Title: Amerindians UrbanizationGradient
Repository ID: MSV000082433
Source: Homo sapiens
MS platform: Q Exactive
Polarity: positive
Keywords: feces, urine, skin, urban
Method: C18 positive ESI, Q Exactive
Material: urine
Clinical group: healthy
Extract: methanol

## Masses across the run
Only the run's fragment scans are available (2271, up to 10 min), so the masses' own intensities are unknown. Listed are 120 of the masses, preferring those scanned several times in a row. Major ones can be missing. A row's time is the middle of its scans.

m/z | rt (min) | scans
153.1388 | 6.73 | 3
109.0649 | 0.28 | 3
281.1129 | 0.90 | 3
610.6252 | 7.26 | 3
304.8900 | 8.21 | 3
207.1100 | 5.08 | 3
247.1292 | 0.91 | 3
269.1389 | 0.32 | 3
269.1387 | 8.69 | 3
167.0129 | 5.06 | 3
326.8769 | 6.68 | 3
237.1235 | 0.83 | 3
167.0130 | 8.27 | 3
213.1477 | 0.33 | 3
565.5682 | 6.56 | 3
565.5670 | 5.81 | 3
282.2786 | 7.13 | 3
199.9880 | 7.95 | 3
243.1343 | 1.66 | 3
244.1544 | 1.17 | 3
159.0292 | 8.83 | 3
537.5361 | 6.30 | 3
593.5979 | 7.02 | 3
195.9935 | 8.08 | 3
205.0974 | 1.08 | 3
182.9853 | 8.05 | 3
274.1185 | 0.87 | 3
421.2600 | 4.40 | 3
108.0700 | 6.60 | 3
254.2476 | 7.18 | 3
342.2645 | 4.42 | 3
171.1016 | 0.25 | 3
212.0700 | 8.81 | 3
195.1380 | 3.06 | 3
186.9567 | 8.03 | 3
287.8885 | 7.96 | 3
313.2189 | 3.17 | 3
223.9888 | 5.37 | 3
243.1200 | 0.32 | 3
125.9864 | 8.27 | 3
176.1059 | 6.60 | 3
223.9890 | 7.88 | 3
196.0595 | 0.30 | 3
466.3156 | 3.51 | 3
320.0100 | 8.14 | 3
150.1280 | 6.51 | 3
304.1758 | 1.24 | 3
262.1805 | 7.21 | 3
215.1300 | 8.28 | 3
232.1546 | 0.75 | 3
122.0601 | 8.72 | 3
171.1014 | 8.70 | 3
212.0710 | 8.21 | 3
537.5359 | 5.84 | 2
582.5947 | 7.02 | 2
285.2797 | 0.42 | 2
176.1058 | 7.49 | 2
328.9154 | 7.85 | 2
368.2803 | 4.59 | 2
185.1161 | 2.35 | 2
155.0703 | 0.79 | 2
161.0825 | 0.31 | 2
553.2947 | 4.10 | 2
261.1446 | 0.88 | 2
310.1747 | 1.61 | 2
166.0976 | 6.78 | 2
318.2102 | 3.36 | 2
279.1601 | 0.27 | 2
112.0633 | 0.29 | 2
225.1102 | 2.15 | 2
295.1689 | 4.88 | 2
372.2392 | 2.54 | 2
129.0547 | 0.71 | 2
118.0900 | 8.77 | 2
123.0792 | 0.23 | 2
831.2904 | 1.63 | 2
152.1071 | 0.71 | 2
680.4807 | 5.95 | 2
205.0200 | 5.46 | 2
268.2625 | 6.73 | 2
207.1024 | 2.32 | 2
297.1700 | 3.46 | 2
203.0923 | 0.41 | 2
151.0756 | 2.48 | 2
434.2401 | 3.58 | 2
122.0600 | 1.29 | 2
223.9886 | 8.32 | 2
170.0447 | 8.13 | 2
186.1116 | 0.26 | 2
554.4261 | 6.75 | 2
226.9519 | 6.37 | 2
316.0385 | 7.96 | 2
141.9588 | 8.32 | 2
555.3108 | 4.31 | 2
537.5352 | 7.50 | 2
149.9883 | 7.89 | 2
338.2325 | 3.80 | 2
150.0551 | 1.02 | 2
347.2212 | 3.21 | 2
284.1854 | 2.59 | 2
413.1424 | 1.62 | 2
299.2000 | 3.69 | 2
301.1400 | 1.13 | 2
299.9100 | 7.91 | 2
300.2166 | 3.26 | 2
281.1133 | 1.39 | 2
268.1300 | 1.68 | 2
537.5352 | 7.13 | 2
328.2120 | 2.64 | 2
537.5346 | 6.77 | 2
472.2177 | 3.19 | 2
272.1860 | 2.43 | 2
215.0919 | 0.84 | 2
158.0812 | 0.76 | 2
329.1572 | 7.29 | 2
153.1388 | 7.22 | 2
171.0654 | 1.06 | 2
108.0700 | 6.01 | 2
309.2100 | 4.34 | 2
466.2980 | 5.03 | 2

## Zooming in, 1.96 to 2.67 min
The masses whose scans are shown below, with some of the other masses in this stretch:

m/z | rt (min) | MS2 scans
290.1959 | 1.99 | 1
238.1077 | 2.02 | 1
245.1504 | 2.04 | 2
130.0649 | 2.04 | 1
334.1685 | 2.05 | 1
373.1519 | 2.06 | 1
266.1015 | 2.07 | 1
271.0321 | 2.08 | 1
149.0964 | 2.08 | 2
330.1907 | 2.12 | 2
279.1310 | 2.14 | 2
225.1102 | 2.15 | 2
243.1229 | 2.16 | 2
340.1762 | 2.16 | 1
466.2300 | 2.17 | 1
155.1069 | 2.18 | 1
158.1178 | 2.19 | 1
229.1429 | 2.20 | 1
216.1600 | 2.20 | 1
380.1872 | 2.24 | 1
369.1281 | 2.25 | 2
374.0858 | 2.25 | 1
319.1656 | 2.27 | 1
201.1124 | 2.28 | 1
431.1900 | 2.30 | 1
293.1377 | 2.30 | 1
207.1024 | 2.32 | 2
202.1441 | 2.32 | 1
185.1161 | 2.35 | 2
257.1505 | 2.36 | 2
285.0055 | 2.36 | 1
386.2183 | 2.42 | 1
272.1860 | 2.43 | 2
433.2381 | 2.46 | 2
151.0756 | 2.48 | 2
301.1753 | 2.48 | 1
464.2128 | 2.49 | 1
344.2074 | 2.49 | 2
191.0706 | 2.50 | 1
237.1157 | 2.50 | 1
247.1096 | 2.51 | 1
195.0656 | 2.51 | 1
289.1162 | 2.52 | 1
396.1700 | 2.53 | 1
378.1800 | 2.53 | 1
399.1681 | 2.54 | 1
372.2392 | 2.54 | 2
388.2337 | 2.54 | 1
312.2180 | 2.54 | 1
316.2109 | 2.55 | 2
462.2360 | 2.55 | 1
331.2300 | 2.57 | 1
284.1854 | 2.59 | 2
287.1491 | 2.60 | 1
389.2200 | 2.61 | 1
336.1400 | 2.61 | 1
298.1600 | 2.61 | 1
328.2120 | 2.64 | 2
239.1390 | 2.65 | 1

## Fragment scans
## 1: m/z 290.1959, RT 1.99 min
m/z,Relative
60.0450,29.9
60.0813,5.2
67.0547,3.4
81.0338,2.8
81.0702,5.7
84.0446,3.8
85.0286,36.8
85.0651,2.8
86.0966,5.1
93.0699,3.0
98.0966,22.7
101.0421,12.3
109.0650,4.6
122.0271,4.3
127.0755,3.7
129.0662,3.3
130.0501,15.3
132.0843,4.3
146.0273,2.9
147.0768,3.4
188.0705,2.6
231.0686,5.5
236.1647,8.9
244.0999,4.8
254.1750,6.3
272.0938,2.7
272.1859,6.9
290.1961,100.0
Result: Fragments are those of a acylcarnitine. Mass fits CAR 7:0;O, C14H27NO5, as [M+H]+.
Peak formulas, by exact mass: 290.1961 C14H28NO5+ precursor; 272.1859 C14H26NO4+; 254.1750 C14H24NO3+; 236.1647 C14H22NO2+; 130.0501 C5H8NO3+; 127.0755 C7H11O2+; 109.0650 C7H9O+; 98.0966 C6H12N+; 93.0699 C7H9+; 86.0966 C5H12N+; 85.0651 C5H9O+; 85.0286 C4H5O2+; 84.0446 C4H6NO+; 81.0702 C6H9+; 81.0338 C5H5O+; 67.0547 C5H7+; 60.0813 C3H10N+; 60.0450 C2H6NO+

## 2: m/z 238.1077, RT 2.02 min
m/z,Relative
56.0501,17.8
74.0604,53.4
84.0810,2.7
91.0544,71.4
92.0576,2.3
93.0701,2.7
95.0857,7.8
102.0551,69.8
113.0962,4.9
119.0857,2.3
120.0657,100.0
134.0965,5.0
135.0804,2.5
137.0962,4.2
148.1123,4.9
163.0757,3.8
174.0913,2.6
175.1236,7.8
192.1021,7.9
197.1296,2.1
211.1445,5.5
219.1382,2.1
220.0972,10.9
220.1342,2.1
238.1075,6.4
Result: C12H15NO4, [M+H]+, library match (level 2). SMILES CC(O)C(NC(=O)Cc1ccccc1)C(=O)O.
Peak formulas, by exact mass: 238.1075 C12H16NO4+ precursor; 220.0972 C12H14NO3+; 192.1021 C11H14NO2+; 174.0913 C11H12NO+; 120.0657 C4H10NO3+ (piece *NC(C(=O)O)C(C)O); 102.0551 C4H8NO2+; 91.0544 C7H7+ benzyl/tropylium; 74.0604 C3H8NO+; 56.0501 C3H6N+

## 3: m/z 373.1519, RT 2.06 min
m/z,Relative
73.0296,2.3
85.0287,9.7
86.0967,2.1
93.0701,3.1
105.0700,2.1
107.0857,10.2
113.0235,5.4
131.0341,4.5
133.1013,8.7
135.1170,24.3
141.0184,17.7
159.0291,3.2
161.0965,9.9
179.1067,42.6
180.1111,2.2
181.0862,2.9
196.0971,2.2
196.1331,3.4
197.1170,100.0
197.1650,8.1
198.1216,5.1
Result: Ion C17H25O9+, likely [M+H]+ of C17H24O9; structure open.
Possible structures for C17H24O9 [M+H]+ (probability): CC1(C)CC(OC2OC(C(=O)O)C(O)C(O)C2O)CC2(C)OC(=O)C=C12 (in silico) (18%); something else (82%)
Peak formulas, by exact mass: 197.1170 C11H17O3+; 179.1067 C11H15O2+; 161.0965 C11H13O+; 141.0184 C6H5O4+; 135.1170 C10H15+; 133.1013 C10H13+; 131.0341 C5H7O4+; 113.0235 C5H5O3+; 107.0857 C8H11+; 85.0287 C4H5O2+

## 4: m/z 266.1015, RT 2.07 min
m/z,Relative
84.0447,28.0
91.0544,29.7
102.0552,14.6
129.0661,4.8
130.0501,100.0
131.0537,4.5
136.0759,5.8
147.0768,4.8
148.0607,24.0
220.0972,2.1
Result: Level 2: N-Phenylacetylglutamic acid | C13H15NO5 | [M+H]+ | O=C(O)CCC(NC(=O)Cc1ccccc1)C(=O)O.
Peak formulas, by exact mass: 220.0972 C12H14NO3+; 148.0607 C5H10NO4+ (piece *NC(CCC(=O)O)C(=O)O); 130.0501 C5H8NO3+; 102.0552 C4H8NO2+; 91.0544 C7H7+ benzyl/tropylium; 84.0447 C4H6NO+

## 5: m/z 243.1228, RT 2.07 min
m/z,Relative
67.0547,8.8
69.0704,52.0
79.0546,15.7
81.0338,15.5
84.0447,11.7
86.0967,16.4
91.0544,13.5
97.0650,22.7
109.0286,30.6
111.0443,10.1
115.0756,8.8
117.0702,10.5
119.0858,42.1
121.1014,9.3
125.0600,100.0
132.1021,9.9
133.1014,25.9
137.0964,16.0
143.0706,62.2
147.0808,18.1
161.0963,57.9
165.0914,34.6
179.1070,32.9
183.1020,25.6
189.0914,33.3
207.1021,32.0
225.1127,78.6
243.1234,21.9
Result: Precursor ion composition C12H19O5+; no structure assigned.
Peak formulas, by exact mass: 243.1234 C12H19O5+ precursor; 225.1127 C12H17O4+; 207.1021 C12H15O3+; 189.0914 C12H13O2+; 183.1020 C10H15O3+; 179.1070 C11H15O2+; 165.0914 C10H13O2+; 161.0963 C11H13O+; 147.0808 C10H11O+; 143.0706 C7H11O3+; 137.0964 C9H13O+; 133.1014 C10H13+; 125.0600 C7H9O2+; 121.1014 C9H13+; 119.0858 C9H11+; 117.0702 C9H9+; 115.0756 C6H11O2+; 111.0443 C6H7O2+; 109.0286 C6H5O2+; 97.0650 C6H9O+; 91.0544 C7H7+; 81.0338 C5H5O+; 79.0546 C6H7+; 69.0704 C5H9+; 67.0547 C5H7+

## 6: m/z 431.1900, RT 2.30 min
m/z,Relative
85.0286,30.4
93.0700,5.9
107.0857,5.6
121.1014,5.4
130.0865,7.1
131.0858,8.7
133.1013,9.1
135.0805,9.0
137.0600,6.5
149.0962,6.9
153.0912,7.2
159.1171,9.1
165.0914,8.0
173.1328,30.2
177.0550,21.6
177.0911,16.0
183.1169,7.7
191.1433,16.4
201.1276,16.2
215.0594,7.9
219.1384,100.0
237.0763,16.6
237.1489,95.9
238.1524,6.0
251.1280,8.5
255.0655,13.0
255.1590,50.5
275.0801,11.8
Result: Ion C20H31O10+, likely [M+H]+ of C20H30O10; structure open.
Peak formulas, by exact mass: 255.1590 C14H23O4+; 251.1280 C14H19O4+; 237.1489 C14H21O3+; 237.0763 C12H13O5+; 219.1384 C14H19O2+; 201.1276 C14H17O+; 191.1433 C13H19O+; 183.1169 C14H15+; 177.0911 C11H13O2+; 177.0550 C10H9O3+; 173.1328 C13H17+; 165.0914 C10H13O2+; 159.1171 C12H15+; 153.0912 C9H13O2+; 149.0962 C10H13O+; 137.0600 C8H9O2+; 135.0805 C9H11O+; 133.1013 C10H13+; 131.0858 C10H11+; 121.1014 C9H13+; 107.0857 C8H11+; 93.0700 C7H9+; 85.0286 C4H5O2+

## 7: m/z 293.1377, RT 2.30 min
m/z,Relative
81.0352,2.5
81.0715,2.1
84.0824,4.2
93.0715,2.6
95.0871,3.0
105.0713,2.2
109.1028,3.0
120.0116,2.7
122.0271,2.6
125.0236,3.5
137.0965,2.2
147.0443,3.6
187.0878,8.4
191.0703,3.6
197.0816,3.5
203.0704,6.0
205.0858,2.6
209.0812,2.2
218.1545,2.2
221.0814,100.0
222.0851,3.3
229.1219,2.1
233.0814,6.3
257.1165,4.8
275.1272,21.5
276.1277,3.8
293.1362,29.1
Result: Ion C16H21O5+, likely [M+H]+ of C16H20O5; structure open.
Peak formulas, by exact mass: 293.1362 C16H21O5+ precursor; 275.1272 C16H19O4+; 257.1165 C16H17O3+; 233.0814 C13H13O4+; 221.0814 C12H13O4+; 203.0704 C12H11O3+

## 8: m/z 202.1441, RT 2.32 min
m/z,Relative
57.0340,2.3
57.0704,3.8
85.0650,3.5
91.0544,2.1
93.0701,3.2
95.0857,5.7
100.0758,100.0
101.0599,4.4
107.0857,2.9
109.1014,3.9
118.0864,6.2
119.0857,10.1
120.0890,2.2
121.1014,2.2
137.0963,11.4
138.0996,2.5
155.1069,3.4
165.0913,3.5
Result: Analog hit: GABA-C5:0 | CCCCC(=O)NCCCC(=O)O | [M+H]+ | delta +14.0157 | +CH2. Formula C10H19NO3, [M+H]+. The link is tentative.
Peak formulas, by exact mass: 118.0864 C5H12NO2+; 101.0599 C5H9O2+; 100.0758 C5H10NO+; 85.0650 C5H9O+; 57.0704 C4H9+

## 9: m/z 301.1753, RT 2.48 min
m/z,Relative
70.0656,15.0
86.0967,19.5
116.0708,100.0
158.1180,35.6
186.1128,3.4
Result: Ion C14H25N2O5+, likely [M+H]+ of C14H24N2O5; structure open.
Possible structures for C14H24N2O5 [M+H]+ (probability): CCC(C)C(NC(=O)C(C)O)C(=O)N1CCCC1C(=O)O (in silico) (14%); something else (86%)
Peak formulas, by exact mass: 158.1180 C8H16NO2+; 116.0708 C5H10NO2+; 86.0967 C5H12N+; 70.0656 C4H8N+

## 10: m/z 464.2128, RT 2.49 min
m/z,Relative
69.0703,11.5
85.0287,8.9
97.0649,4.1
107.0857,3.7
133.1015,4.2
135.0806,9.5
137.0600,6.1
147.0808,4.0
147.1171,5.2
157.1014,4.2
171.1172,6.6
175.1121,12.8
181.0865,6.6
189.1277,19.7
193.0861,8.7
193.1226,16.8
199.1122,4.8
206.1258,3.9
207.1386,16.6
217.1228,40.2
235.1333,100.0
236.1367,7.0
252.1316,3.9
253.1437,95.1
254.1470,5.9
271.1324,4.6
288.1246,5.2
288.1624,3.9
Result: C20H34NO11+ fits the precursor's mass; [M+NH4]+ of C20H30O11. Structure not assigned.
Peak formulas, by exact mass: 271.1324 C17H19O3+; 253.1437 C14H21O4+; 235.1333 C14H19O3+; 217.1228 C14H17O2+; 207.1386 C13H19O2+; 199.1122 C14H15O+; 193.1226 C12H17O2+; 193.0861 C11H13O3+; 189.1277 C13H17O+; 181.0865 C10H13O3+; 175.1121 C12H15O+; 171.1172 C13H15+; 157.1014 C12H13+; 147.1171 C11H15+; 147.0808 C10H11O+; 137.0600 C8H9O2+; 135.0806 C9H11O+; 133.1015 C10H13+; 97.0649 C6H9O+; 85.0287 C4H5O2+; 69.0703 C5H9+

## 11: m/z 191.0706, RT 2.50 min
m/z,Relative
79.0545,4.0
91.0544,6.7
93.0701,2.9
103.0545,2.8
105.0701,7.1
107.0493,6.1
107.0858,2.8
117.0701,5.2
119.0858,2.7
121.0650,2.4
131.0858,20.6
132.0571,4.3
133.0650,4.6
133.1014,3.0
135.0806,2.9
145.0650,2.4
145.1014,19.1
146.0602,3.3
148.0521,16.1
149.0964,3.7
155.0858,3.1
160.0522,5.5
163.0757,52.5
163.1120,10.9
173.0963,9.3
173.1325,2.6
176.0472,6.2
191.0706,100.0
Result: Tentatively 3,4-Dimethoxycinnamic acid, COc1ccc(C=CC(=O)O)cc1OC or a related isomer (C11H12O4, [M+H-H2O]+).
Possible structures for C11H12O4 [M+H-H2O]+ (probability): 3,4-Dimethoxycinnamic acid, COc1ccc(C=CC(=O)O)cc1OC (44%); 3,5-Dimethoxycinnamic acid, COc1cc(C=CC(=O)O)cc(OC)c1 (3%); something else (53%)
Peak formulas, by exact mass: 191.0706 C11H11O3+ precursor; 176.0472 C10H8O3+•; 163.0757 C10H11O2+; 160.0522 C10H8O2+•; 148.0521 C9H8O2+•; 145.0650 C10H9O+; 135.0806 C9H11O+; 133.0650 C9H9O+; 121.0650 C8H9O+; 119.0858 C9H11+; 117.0701 C9H9+; 107.0858 C8H11+; 107.0493 C7H7O+; 105.0701 C8H9+; 103.0545 C8H7+; 93.0701 C7H9+; 91.0544 C7H7+; 79.0545 C6H7+

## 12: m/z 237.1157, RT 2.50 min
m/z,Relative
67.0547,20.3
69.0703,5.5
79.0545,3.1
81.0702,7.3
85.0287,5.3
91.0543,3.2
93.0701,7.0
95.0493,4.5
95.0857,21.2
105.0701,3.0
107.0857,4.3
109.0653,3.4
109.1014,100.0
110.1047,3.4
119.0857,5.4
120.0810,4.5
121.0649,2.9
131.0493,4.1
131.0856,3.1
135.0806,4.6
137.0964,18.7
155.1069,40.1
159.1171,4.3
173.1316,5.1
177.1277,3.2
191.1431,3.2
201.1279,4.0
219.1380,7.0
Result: Ion C10H21O4S+, likely [M+H]+ of C10H20O4S; structure open.
Possible structures for C10H20O4S [M+H]+ (probability): C[S+]([O-])CCCCCCC(O)CC(=O)O (in silico) (7%); C[S+]([O-])CCCCCC(O)CCC(=O)O (in silico) (4%); something else (89%)
Peak formulas, by exact mass: 155.1069 C9H15O2+; 137.0964 C9H13O+; 135.0806 C9H11O+; 119.0857 C9H11+; 109.1014 C8H13+; 107.0857 C8H11+; 95.0857 C7H11+; 95.0493 C6H7O+; 93.0701 C7H9+; 85.0287 C4H5O2+; 81.0702 C6H9+; 69.0703 C5H9+; 67.0547 C5H7+

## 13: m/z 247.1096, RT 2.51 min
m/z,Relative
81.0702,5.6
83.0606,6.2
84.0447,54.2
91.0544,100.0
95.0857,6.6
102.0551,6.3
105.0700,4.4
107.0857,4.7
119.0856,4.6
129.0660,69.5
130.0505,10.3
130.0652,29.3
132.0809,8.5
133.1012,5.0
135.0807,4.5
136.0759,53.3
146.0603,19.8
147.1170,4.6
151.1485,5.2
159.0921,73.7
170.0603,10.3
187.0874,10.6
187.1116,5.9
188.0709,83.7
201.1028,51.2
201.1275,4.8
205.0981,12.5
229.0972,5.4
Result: Tentatively N-Acetyltryptophan, CC(=O)NC(Cc1c[nH]c2ccccc12)C(=O)O or a related isomer (C13H14N2O3, [M+H]+).
Peak formulas, by exact mass: 229.0972 C13H13N2O2+; 205.0981 C11H13N2O2+; 201.1028 C12H13N2O+; 188.0709 C11H10NO2+; 187.0874 C11H11N2O+; 170.0603 C11H8NO+; 159.0921 C10H11N2+; 147.1170 C11H15+; 146.0603 C9H8NO+; 136.0759 C8H10NO+; 135.0807 C9H11O+; 133.1012 C10H13+; 132.0809 C9H10N+; 130.0652 C9H8N+; 130.0505 C5H8NO3+; 129.0660 C5H9N2O2+; 119.0856 C9H11+; 107.0857 C8H11+; 105.0700 C8H9+; 102.0551 C4H8NO2+; 95.0857 C7H11+; 91.0544 C7H7+; 84.0447 C4H6NO+; 83.0606 C4H7N2+; 81.0702 C6H9+

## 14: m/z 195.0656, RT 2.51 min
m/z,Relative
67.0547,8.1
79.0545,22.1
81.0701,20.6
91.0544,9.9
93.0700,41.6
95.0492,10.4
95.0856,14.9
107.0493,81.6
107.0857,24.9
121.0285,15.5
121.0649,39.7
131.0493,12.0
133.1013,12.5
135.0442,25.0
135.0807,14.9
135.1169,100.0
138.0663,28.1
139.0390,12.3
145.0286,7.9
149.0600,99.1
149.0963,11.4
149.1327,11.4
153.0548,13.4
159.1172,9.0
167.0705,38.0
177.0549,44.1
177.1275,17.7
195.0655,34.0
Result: Composition C10H11O4+; not identified further.
Peak formulas, by exact mass: 195.0655 C10H11O4+ precursor; 177.0549 C10H9O3+; 167.0705 C9H11O3+; 153.0548 C8H9O3+; 149.0600 C9H9O2+; 145.0286 C9H5O2+; 139.0390 C7H7O3+; 135.0442 C8H7O2+; 131.0493 C9H7O+; 121.0649 C8H9O+; 121.0285 C7H5O2+; 107.0857 C8H11+; 107.0493 C7H7O+; 95.0856 C7H11+; 95.0492 C6H7O+; 93.0700 C7H9+; 91.0544 C7H7+; 81.0701 C6H9+; 79.0545 C6H7+; 67.0547 C5H7+

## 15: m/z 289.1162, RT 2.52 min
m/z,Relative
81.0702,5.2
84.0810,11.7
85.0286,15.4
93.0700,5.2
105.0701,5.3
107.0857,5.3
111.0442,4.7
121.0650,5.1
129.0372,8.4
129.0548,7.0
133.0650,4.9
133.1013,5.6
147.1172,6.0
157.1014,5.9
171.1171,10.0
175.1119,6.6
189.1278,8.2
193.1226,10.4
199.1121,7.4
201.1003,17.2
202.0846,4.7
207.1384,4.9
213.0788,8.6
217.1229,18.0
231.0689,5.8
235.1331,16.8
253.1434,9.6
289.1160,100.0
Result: Tentative composition C13H18N2NaO4+. This ion alone may not settle the call.
Peak formulas, by exact mass: 289.1160 C13H18N2NaO4+ precursor; 213.0788 C13H11NO2+•; 202.0846 C10H13NNaO2+; 201.1003 C10H14N2NaO+; 193.1226 C12H17O2+; 175.1119 C12H15O+; 157.1014 C12H13+; 147.1172 C11H15+; 133.1013 C10H13+; 133.0650 C9H9O+; 129.0548 C6H9O3+; 121.0650 C8H9O+; 111.0442 C6H7O2+; 107.0857 C8H11+; 105.0701 C8H9+; 93.0700 C7H9+; 85.0286 C4H5O2+; 84.0810 C5H10N+; 81.0702 C6H9+

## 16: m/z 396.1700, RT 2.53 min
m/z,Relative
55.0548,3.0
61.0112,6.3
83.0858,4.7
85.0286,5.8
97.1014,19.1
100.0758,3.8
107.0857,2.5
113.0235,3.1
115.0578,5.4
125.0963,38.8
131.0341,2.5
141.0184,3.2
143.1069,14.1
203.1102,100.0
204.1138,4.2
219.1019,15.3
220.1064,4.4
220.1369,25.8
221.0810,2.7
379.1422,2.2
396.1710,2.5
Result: Tentative composition C16H30NO8S+.
Peak formulas, by exact mass: 396.1710 C16H30NO8S+ precursor; 220.1369 C10H22NO2S+; 219.1019 C13H15O3+; 203.1102 C10H19O2S+; 143.1069 C8H15O2+; 125.0963 C8H13O+; 115.0578 C6H11S+; 97.1014 C7H13+; 85.0286 C4H5O2+; 83.0858 C6H11+; 61.0112 C2H5S+

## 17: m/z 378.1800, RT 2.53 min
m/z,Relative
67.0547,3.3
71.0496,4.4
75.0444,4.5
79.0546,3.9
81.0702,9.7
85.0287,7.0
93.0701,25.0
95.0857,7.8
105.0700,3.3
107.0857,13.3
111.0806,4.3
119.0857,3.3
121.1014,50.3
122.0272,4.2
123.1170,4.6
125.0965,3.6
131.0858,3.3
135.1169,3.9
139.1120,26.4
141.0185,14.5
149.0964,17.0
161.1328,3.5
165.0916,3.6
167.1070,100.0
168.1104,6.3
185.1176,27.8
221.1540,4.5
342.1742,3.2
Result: Fragments with one fitting formula: 149.0964 C10H13O+, 139.1120 C9H15O+, 121.1014 C9H13+, 107.0857 C8H11+, 95.0857 C7H11+, 93.0701 C7H9+, 85.0287 C4H5O2+, 81.0702 C6H9+.

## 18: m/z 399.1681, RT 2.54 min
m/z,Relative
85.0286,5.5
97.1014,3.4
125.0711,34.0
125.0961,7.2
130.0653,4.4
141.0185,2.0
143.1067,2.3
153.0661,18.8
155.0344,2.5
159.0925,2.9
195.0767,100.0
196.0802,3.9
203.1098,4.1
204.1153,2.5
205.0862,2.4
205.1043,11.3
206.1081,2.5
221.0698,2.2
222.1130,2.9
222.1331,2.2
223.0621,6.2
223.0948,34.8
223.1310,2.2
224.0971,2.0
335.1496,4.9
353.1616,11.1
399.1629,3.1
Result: Tentative composition C20H23N4O5+. This scan alone may not settle the call.
Possible structures for C20H22N4O5 [M+H]+ (probability): O=C(CC1NC(=O)C2CCCN2C1=O)NC(Cc1c[nH]c2ccccc12)C(=O)O (in silico) (13%); something else (87%)
Peak formulas, by exact mass: 399.1629 C20H23N4O5+ precursor; 353.1616 C19H21N4O3+; 335.1496 C19H19N4O2+; 223.0948 C10H13N3O3+•; 223.0621 C12H7N4O+; 195.0767 C9H11N2O3+; 153.0661 C7H9N2O2+; 130.0653 C9H8N+; 125.0961 C8H13O+; 125.0711 C6H9N2O+; 85.0286 C4H5O2+

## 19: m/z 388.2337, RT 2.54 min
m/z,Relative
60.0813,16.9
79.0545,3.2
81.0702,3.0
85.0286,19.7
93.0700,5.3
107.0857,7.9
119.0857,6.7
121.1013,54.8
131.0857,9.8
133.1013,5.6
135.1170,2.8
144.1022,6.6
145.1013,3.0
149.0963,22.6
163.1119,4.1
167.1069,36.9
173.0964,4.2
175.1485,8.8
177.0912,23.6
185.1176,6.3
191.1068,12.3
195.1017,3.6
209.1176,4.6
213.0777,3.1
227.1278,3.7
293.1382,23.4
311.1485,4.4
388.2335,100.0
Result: A weak lead: CAR 12:2;O3, C19H33NO7, [M+H]+.
Peak formulas, by exact mass: 388.2335 C19H34NO7+ precursor; 311.1485 C16H23O6+; 293.1382 C16H21O5+; 227.1278 C12H19O4+; 209.1176 C12H17O3+; 195.1017 C11H15O3+; 191.1068 C12H15O2+; 185.1176 C10H17O3+; 177.0912 C11H13O2+; 175.1485 C13H19+; 173.0964 C12H13O+; 167.1069 C10H15O2+; 163.1119 C11H15O+; 149.0963 C10H13O+; 145.1013 C11H13+; 144.1022 C7H14NO2+; 135.1170 C10H15+; 133.1013 C10H13+; 131.0857 C10H11+; 121.1013 C9H13+; 119.0857 C9H11+; 107.0857 C8H11+; 93.0700 C7H9+; 85.0286 C4H5O2+; 81.0702 C6H9+; 79.0545 C6H7+; 60.0813 C3H10N+

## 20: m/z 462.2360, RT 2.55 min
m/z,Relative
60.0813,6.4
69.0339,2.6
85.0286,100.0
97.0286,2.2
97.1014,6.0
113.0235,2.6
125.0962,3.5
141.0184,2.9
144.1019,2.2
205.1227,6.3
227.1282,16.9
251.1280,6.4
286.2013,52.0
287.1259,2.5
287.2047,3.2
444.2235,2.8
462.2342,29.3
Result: Ion C21H36NO10+, likely [M+H]+ of C21H35NO10; structure open.
Peak formulas, by exact mass: 462.2342 C21H36NO10+ precursor; 286.2013 C15H28NO4+; 251.1280 C14H19O4+; 227.1282 C12H19O4+; 205.1227 C13H17O2+; 97.1014 C7H13+; 85.0286 C4H5O2+; 60.0813 C3H10N+

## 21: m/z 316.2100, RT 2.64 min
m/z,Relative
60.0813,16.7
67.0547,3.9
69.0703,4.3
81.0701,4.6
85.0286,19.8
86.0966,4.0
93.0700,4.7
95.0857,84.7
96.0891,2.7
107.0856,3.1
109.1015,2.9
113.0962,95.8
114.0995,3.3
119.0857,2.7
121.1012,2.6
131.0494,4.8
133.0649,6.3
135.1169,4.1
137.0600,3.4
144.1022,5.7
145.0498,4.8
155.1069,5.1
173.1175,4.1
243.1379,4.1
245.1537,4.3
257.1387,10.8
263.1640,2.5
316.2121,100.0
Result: Ion C16H30NO5+, likely [M+H]+ of C16H29NO5; structure open.
Peak formulas, by exact mass: 316.2121 C16H30NO5+ precursor; 257.1387 C13H21O5+; 245.1537 C16H21O2+; 173.1175 C9H17O3+; 155.1069 C9H15O2+; 145.0498 C6H9O4+; 144.1022 C7H14NO2+; 135.1169 C10H15+; 133.0649 C9H9O+; 131.0494 C9H7O+; 113.0962 C7H13O+; 95.0857 C7H11+; 93.0700 C7H9+; 86.0966 C5H12N+; 85.0286 C4H5O2+; 81.0701 C6H9+; 69.0703 C5H9+; 67.0547 C5H7+; 60.0813 C3H10N+

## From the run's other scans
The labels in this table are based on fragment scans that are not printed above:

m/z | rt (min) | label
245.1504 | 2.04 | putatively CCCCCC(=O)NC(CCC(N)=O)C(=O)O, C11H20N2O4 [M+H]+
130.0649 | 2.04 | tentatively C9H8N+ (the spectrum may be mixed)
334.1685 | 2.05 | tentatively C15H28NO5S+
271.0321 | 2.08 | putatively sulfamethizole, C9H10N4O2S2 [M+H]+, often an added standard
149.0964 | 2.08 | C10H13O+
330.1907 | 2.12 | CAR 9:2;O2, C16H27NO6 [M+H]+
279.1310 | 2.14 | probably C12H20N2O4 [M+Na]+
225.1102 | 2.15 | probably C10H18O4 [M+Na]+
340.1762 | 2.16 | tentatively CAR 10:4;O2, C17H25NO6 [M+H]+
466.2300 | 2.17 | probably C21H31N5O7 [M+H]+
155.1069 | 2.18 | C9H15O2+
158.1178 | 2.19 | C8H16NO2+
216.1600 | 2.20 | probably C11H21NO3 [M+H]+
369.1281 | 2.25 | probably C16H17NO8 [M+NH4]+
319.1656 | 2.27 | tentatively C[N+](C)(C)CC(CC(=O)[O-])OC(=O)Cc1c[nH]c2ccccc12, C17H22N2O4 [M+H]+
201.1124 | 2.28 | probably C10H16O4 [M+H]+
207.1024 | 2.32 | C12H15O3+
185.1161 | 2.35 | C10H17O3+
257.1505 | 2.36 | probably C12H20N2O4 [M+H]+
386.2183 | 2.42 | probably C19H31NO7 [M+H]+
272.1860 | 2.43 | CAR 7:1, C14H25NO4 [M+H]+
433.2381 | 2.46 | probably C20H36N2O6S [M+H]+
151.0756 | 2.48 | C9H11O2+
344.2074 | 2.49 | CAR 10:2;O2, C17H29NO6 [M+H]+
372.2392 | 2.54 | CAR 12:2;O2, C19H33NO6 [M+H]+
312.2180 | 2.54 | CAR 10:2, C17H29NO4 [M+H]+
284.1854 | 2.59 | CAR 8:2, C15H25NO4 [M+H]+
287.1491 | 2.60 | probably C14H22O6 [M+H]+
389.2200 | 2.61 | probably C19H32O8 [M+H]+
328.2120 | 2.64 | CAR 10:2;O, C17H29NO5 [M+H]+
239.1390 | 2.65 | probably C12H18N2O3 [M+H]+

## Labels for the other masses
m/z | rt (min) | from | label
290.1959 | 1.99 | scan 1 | CAR 7:0;O, C14H27NO5 [M+H]+
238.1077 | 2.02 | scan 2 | putatively CC(O)C(NC(=O)Cc1ccccc1)C(=O)O, C12H15NO4 [M+H]+
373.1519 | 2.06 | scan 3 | probably C17H24O9 [M+H]+
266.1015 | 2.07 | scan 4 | putatively N-Phenylacetylglutamic acid, C13H15NO5 [M+H]+
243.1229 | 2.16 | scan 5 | C12H19O5+
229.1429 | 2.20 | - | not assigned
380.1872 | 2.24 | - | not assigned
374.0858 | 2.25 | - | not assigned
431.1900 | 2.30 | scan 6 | probably C20H30O10 [M+H]+
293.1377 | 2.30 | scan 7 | probably C16H20O5 [M+H]+
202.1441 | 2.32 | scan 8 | probably C10H19NO3 [M+H]+
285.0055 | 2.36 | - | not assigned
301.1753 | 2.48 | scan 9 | probably C14H24N2O5 [M+H]+
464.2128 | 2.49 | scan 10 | probably C20H30O11 [M+NH4]+
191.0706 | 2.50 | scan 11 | tentatively 3,4-Dimethoxycinnamic acid or an isomer, C11H12O4 [M+H-H2O]+
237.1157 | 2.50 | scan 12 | probably C10H20O4S [M+H]+
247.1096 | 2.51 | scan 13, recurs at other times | tentatively N-Acetyltryptophan or an isomer, C13H14N2O3 [M+H]+ (perhaps background, or a peak's tail)
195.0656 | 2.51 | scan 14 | C10H11O4+
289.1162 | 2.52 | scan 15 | tentatively C13H18N2NaO4+
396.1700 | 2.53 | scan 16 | tentatively C16H30NO8S+
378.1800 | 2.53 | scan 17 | not assigned
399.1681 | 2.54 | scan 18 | tentatively C20H23N4O5+
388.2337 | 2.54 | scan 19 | tentatively CAR 12:2;O3, C19H33NO7 [M+H]+
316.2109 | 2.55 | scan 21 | probably C16H29NO5 [M+H]+
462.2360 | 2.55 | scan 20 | probably C21H35NO10 [M+H]+
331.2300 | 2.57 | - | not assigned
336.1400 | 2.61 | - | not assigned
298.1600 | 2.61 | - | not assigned